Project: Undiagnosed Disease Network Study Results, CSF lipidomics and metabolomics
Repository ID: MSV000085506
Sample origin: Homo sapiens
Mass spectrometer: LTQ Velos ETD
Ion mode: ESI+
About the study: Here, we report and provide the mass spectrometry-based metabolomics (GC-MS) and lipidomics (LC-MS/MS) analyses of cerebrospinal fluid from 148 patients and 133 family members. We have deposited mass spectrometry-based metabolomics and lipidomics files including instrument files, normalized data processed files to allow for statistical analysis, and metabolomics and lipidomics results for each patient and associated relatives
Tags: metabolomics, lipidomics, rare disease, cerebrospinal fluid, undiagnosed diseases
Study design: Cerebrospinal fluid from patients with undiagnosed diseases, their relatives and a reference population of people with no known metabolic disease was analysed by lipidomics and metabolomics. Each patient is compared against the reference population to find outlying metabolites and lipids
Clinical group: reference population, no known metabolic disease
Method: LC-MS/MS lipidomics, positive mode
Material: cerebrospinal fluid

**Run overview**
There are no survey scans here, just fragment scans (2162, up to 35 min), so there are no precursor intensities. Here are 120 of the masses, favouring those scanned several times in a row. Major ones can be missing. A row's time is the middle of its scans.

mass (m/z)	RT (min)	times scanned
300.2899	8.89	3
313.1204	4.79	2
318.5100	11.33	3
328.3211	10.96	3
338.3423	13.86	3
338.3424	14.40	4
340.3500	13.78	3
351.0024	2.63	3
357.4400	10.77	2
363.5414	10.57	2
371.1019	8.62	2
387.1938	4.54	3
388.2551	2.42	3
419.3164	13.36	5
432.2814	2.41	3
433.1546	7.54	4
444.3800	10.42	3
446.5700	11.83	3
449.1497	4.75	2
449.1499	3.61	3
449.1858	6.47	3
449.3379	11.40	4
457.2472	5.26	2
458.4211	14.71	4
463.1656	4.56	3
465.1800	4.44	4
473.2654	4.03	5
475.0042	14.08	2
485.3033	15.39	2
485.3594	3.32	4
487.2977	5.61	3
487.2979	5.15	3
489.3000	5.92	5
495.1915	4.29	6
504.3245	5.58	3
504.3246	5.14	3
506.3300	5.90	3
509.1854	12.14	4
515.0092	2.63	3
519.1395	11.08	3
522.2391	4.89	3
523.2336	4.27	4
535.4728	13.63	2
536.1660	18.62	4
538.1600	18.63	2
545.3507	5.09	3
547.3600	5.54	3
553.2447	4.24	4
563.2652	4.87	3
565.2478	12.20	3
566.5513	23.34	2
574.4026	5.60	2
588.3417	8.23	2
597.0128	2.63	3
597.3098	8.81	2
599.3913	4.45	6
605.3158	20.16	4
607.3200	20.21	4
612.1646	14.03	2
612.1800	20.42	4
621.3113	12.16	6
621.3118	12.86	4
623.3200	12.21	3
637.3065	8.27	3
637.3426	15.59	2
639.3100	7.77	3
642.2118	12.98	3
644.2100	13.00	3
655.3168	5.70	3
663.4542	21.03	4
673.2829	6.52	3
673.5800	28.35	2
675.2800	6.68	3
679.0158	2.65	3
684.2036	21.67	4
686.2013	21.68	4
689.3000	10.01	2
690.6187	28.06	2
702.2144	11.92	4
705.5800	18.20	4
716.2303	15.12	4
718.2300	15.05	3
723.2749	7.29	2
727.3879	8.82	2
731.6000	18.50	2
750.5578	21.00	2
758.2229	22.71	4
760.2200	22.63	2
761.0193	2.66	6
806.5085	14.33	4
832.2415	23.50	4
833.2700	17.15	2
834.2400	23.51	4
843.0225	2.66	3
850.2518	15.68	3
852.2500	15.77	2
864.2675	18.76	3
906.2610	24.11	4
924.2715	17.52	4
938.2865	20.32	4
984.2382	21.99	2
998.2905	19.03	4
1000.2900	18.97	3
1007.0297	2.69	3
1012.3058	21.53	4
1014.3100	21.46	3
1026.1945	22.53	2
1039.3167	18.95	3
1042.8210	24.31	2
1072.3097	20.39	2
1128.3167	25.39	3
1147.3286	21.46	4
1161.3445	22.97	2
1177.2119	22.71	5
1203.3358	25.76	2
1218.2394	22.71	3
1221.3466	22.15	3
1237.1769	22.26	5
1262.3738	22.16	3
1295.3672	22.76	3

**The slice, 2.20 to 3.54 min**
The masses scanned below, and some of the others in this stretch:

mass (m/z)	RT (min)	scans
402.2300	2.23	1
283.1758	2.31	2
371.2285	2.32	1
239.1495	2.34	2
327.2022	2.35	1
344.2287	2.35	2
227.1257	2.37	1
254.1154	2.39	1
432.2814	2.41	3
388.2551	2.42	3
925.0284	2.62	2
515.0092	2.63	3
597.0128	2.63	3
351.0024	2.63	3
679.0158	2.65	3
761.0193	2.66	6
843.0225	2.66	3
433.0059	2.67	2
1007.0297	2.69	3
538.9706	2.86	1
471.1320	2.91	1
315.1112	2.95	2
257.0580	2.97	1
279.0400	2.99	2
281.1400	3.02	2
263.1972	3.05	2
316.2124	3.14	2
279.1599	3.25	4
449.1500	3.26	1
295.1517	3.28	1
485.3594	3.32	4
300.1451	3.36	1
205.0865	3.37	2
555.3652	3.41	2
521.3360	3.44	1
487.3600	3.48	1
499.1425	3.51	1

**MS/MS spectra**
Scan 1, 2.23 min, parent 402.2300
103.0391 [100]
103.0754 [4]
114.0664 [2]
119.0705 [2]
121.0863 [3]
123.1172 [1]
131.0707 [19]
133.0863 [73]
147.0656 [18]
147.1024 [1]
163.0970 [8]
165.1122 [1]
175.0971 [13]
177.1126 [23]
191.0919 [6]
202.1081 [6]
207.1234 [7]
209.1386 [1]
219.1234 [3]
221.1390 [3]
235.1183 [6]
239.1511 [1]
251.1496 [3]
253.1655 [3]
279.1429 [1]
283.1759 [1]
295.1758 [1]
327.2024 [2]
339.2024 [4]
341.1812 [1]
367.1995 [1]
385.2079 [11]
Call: Small ions: 103.0391 C4H7O3+. Formula candidates: C20H36NO5S+, score 0.35.

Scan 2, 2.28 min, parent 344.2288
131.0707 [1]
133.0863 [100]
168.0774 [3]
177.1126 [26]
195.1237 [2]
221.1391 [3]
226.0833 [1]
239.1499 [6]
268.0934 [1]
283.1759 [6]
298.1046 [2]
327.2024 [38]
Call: Best structure, with high confidence: heptaethylene glycol, OCCOCCOCCOCCOCCOCCOCCO (C14H30O8, [M+NH4]+). Confidence 0.99. Likely class: Organooxygen compounds.
Possible structures for C14H30O8 [M+NH4]+ (probability):
  heptaethylene glycol, OCCOCCOCCOCCOCCOCCOCCO 99%
  something else 1%
Peaks:
  m/z 327.2024 C14H31O8+ loss of NH3
  m/z 283.1759 C12H27O7+ (piece *OCCOCCOCCOCCOCCOCCO)
  m/z 239.1499 C10H23O6+ (piece *OCCOCCOCCOCCOCCO)
  m/z 177.1126 C8H17O4+ (piece *CCOCCOCCOCCO)
  m/z 133.0863 C6H13O3+ (piece *CCOCCOCCO)

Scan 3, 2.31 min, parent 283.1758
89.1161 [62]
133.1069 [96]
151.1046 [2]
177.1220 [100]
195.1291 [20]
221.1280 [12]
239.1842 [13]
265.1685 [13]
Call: Ion formula C12H27O7+; adduct and structure open. A better scan would help confirm this. Some main peaks are unassigned, so the spectrum may be mixed.

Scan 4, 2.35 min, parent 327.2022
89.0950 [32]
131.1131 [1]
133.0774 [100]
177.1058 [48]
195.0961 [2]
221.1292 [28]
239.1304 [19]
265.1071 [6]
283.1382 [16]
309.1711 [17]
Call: Elutes with scan 2, and together they fit one molecule, C14H30O8, as [M+NH4]+ there and [M+H]+ here. So this ion is probably C14H31O8+.

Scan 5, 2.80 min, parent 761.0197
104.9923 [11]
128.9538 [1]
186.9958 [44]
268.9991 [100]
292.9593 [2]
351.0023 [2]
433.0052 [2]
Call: Likely salt cluster ion: C18H27O18Na10+. Confidence 0.85.

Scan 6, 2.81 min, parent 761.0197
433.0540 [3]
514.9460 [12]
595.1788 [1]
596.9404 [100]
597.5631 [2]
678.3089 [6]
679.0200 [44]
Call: Likely salt cluster ion: C18H27O18Na10+. A better scan would help confirm this. Confidence 0.84.

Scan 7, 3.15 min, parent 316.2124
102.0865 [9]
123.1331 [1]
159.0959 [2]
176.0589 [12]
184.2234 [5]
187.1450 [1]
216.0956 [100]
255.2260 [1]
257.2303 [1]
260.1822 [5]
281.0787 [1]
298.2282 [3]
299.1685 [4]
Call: Ion formula C16H30NO5+; adduct and structure open. A better scan would help confirm this. Some main peaks are unassigned, so the spectrum may be mixed.

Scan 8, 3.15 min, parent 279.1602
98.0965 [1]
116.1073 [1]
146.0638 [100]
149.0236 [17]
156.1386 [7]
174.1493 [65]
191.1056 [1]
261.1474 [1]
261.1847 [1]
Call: Ion formula C16H23O4+; adduct and structure open. A better scan would help confirm this. Some main peaks are unassigned, so the spectrum may be mixed.

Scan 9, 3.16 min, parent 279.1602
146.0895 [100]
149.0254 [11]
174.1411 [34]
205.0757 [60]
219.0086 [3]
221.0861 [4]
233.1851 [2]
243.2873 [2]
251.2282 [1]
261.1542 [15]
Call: Ion formula C16H23O4+; adduct and structure open. A better scan would help confirm this. Some main peaks are unassigned, so the spectrum may be mixed.

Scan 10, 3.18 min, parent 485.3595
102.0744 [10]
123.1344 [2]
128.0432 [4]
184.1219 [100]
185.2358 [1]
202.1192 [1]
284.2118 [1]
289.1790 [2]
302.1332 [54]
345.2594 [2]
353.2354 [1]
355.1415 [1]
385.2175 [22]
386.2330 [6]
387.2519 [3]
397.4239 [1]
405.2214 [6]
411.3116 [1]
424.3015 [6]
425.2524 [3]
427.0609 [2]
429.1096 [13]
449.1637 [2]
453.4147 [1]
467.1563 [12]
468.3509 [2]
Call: Ion formula C26H49N2O6+; adduct and structure open. A better scan would help confirm this.

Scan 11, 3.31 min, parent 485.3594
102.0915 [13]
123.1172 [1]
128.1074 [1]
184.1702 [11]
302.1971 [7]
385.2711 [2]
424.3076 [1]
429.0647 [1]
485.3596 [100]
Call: Ion C26H49N2O6+, likely [M+H]+ of C26H48N2O6; structure open. Confidence 0.99. Likely class: Piperidines.
Possible structures for C26H48N2O6 [M+H]+ (probability):
  CC1(C)CC(OC(=O)CCC(=O)OC2CC(C)(C)N(CCO)C(C)(C)C2)CC(C)(C)N1CCO 49%
  CCON1C(C)(C)CC(OC(=O)CCC(=O)OC2CC(C)(C)N(OCC)C(C)(C)C2)CC1(C)C 5%
  something else 46%
Peaks:
  m/z 485.3596 C26H49N2O6+ precursor
  m/z 424.3076 C24H42NO5+ loss of C2H7NO
  m/z 302.1971 C15H28NO5+
  m/z 184.1702 C11H22NO+
  m/z 128.1074 C7H14NO+
  m/z 123.1172 C9H15+
  m/z 102.0915 C5H12NO+

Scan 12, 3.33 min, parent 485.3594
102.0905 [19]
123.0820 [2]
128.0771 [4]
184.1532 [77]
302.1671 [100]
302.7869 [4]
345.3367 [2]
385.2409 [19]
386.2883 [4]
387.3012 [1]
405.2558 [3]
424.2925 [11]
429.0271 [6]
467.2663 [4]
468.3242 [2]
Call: Ion formula C26H49N2O6+; adduct and structure open. A better scan would help confirm this. Some main peaks are unassigned, so the spectrum may be mixed.

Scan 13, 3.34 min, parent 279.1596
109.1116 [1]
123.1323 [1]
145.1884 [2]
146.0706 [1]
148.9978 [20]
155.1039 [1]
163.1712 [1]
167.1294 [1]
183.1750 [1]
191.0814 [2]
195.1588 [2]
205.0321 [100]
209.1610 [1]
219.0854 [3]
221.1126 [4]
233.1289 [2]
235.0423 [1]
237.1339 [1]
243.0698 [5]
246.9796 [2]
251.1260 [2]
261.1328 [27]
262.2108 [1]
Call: Ion formula probably C16H23O4+. A better scan would help confirm this. Some main peaks are unassigned, so the spectrum may be mixed.

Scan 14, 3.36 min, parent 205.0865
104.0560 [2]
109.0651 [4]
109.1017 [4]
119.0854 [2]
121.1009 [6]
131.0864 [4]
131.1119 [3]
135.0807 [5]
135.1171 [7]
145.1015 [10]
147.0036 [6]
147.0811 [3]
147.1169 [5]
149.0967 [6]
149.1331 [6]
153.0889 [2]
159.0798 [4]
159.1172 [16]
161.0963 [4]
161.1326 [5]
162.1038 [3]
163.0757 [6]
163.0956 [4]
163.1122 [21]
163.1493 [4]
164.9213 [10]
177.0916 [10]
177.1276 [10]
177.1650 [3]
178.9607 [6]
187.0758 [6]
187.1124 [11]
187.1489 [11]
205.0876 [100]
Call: Ion formula probably C12H13O3+.

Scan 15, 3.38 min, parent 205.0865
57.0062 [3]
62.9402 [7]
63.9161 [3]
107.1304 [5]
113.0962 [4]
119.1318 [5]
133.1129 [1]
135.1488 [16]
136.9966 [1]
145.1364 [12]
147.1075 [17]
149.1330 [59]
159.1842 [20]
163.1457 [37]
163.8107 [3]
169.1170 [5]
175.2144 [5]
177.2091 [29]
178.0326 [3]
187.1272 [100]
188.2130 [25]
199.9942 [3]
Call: Ion formula probably C12H13O3+. A better scan would help confirm this. Some main peaks are unassigned, so the spectrum may be mixed.

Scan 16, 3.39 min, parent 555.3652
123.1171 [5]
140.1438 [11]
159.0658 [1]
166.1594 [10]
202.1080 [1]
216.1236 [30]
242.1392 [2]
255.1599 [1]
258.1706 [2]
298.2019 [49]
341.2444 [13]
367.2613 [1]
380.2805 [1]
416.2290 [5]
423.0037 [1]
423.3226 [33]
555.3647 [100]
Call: Precursor loses C5H8O4 to 423.3226. Small ions: 166.1594 C11H20N+, 140.1438 C9H18N+, 123.1171 C9H15+. Formula candidates: C29H51N2O8+, score 0.17.

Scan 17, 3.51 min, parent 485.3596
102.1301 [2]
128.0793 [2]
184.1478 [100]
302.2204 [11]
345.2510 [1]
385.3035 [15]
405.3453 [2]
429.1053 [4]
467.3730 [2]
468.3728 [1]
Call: Ion formula probably C26H49N2O6+. A better scan would help confirm this. Some main peaks are unassigned, so the spectrum may be mixed.

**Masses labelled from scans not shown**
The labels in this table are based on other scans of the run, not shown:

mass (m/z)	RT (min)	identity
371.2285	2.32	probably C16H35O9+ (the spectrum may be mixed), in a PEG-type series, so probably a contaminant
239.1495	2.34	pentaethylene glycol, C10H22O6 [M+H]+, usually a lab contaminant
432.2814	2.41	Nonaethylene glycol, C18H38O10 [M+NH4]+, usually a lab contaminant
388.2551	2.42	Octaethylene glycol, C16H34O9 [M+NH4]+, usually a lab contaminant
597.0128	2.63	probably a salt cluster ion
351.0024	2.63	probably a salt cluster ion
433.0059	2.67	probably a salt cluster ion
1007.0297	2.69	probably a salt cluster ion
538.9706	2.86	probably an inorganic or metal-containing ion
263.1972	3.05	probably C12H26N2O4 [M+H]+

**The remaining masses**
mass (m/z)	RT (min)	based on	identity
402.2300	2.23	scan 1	unknown
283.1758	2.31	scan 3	probably C12H27O7+ (the spectrum may be mixed), in a PEG-type series, so probably a contaminant
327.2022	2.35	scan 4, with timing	probably [M+H]+ of the molecule that gives 344.2287 (heptaethylene glycol), usually a lab contaminant
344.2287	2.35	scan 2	heptaethylene glycol, C14H30O8 [M+NH4]+, usually a lab contaminant
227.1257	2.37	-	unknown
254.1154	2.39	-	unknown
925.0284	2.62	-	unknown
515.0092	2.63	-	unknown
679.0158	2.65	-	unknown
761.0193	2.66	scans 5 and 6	probably a salt cluster ion
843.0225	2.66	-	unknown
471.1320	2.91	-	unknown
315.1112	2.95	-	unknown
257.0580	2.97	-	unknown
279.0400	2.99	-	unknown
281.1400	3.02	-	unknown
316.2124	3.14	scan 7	probably C16H30NO5+ (the spectrum may be mixed)
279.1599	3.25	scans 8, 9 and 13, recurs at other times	probably C16H23O4+ (the spectrum may be mixed) (perhaps background, or a peak's tail)
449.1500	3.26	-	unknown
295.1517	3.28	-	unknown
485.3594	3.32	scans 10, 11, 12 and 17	probably C26H48N2O6 [M+H]+
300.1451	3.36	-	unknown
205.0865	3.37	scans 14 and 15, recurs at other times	tentatively C12H13O3+ (perhaps background, or a peak's tail)
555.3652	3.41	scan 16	unknown
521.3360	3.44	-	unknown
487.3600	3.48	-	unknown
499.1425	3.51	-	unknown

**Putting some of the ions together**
- At 2.35 min, 2 masses probably come from one molecule, heptaethylene glycol (C14H30O8), usually a lab contaminant: 344.2287 [M+NH4]+ and 327.2022 [M+H]+.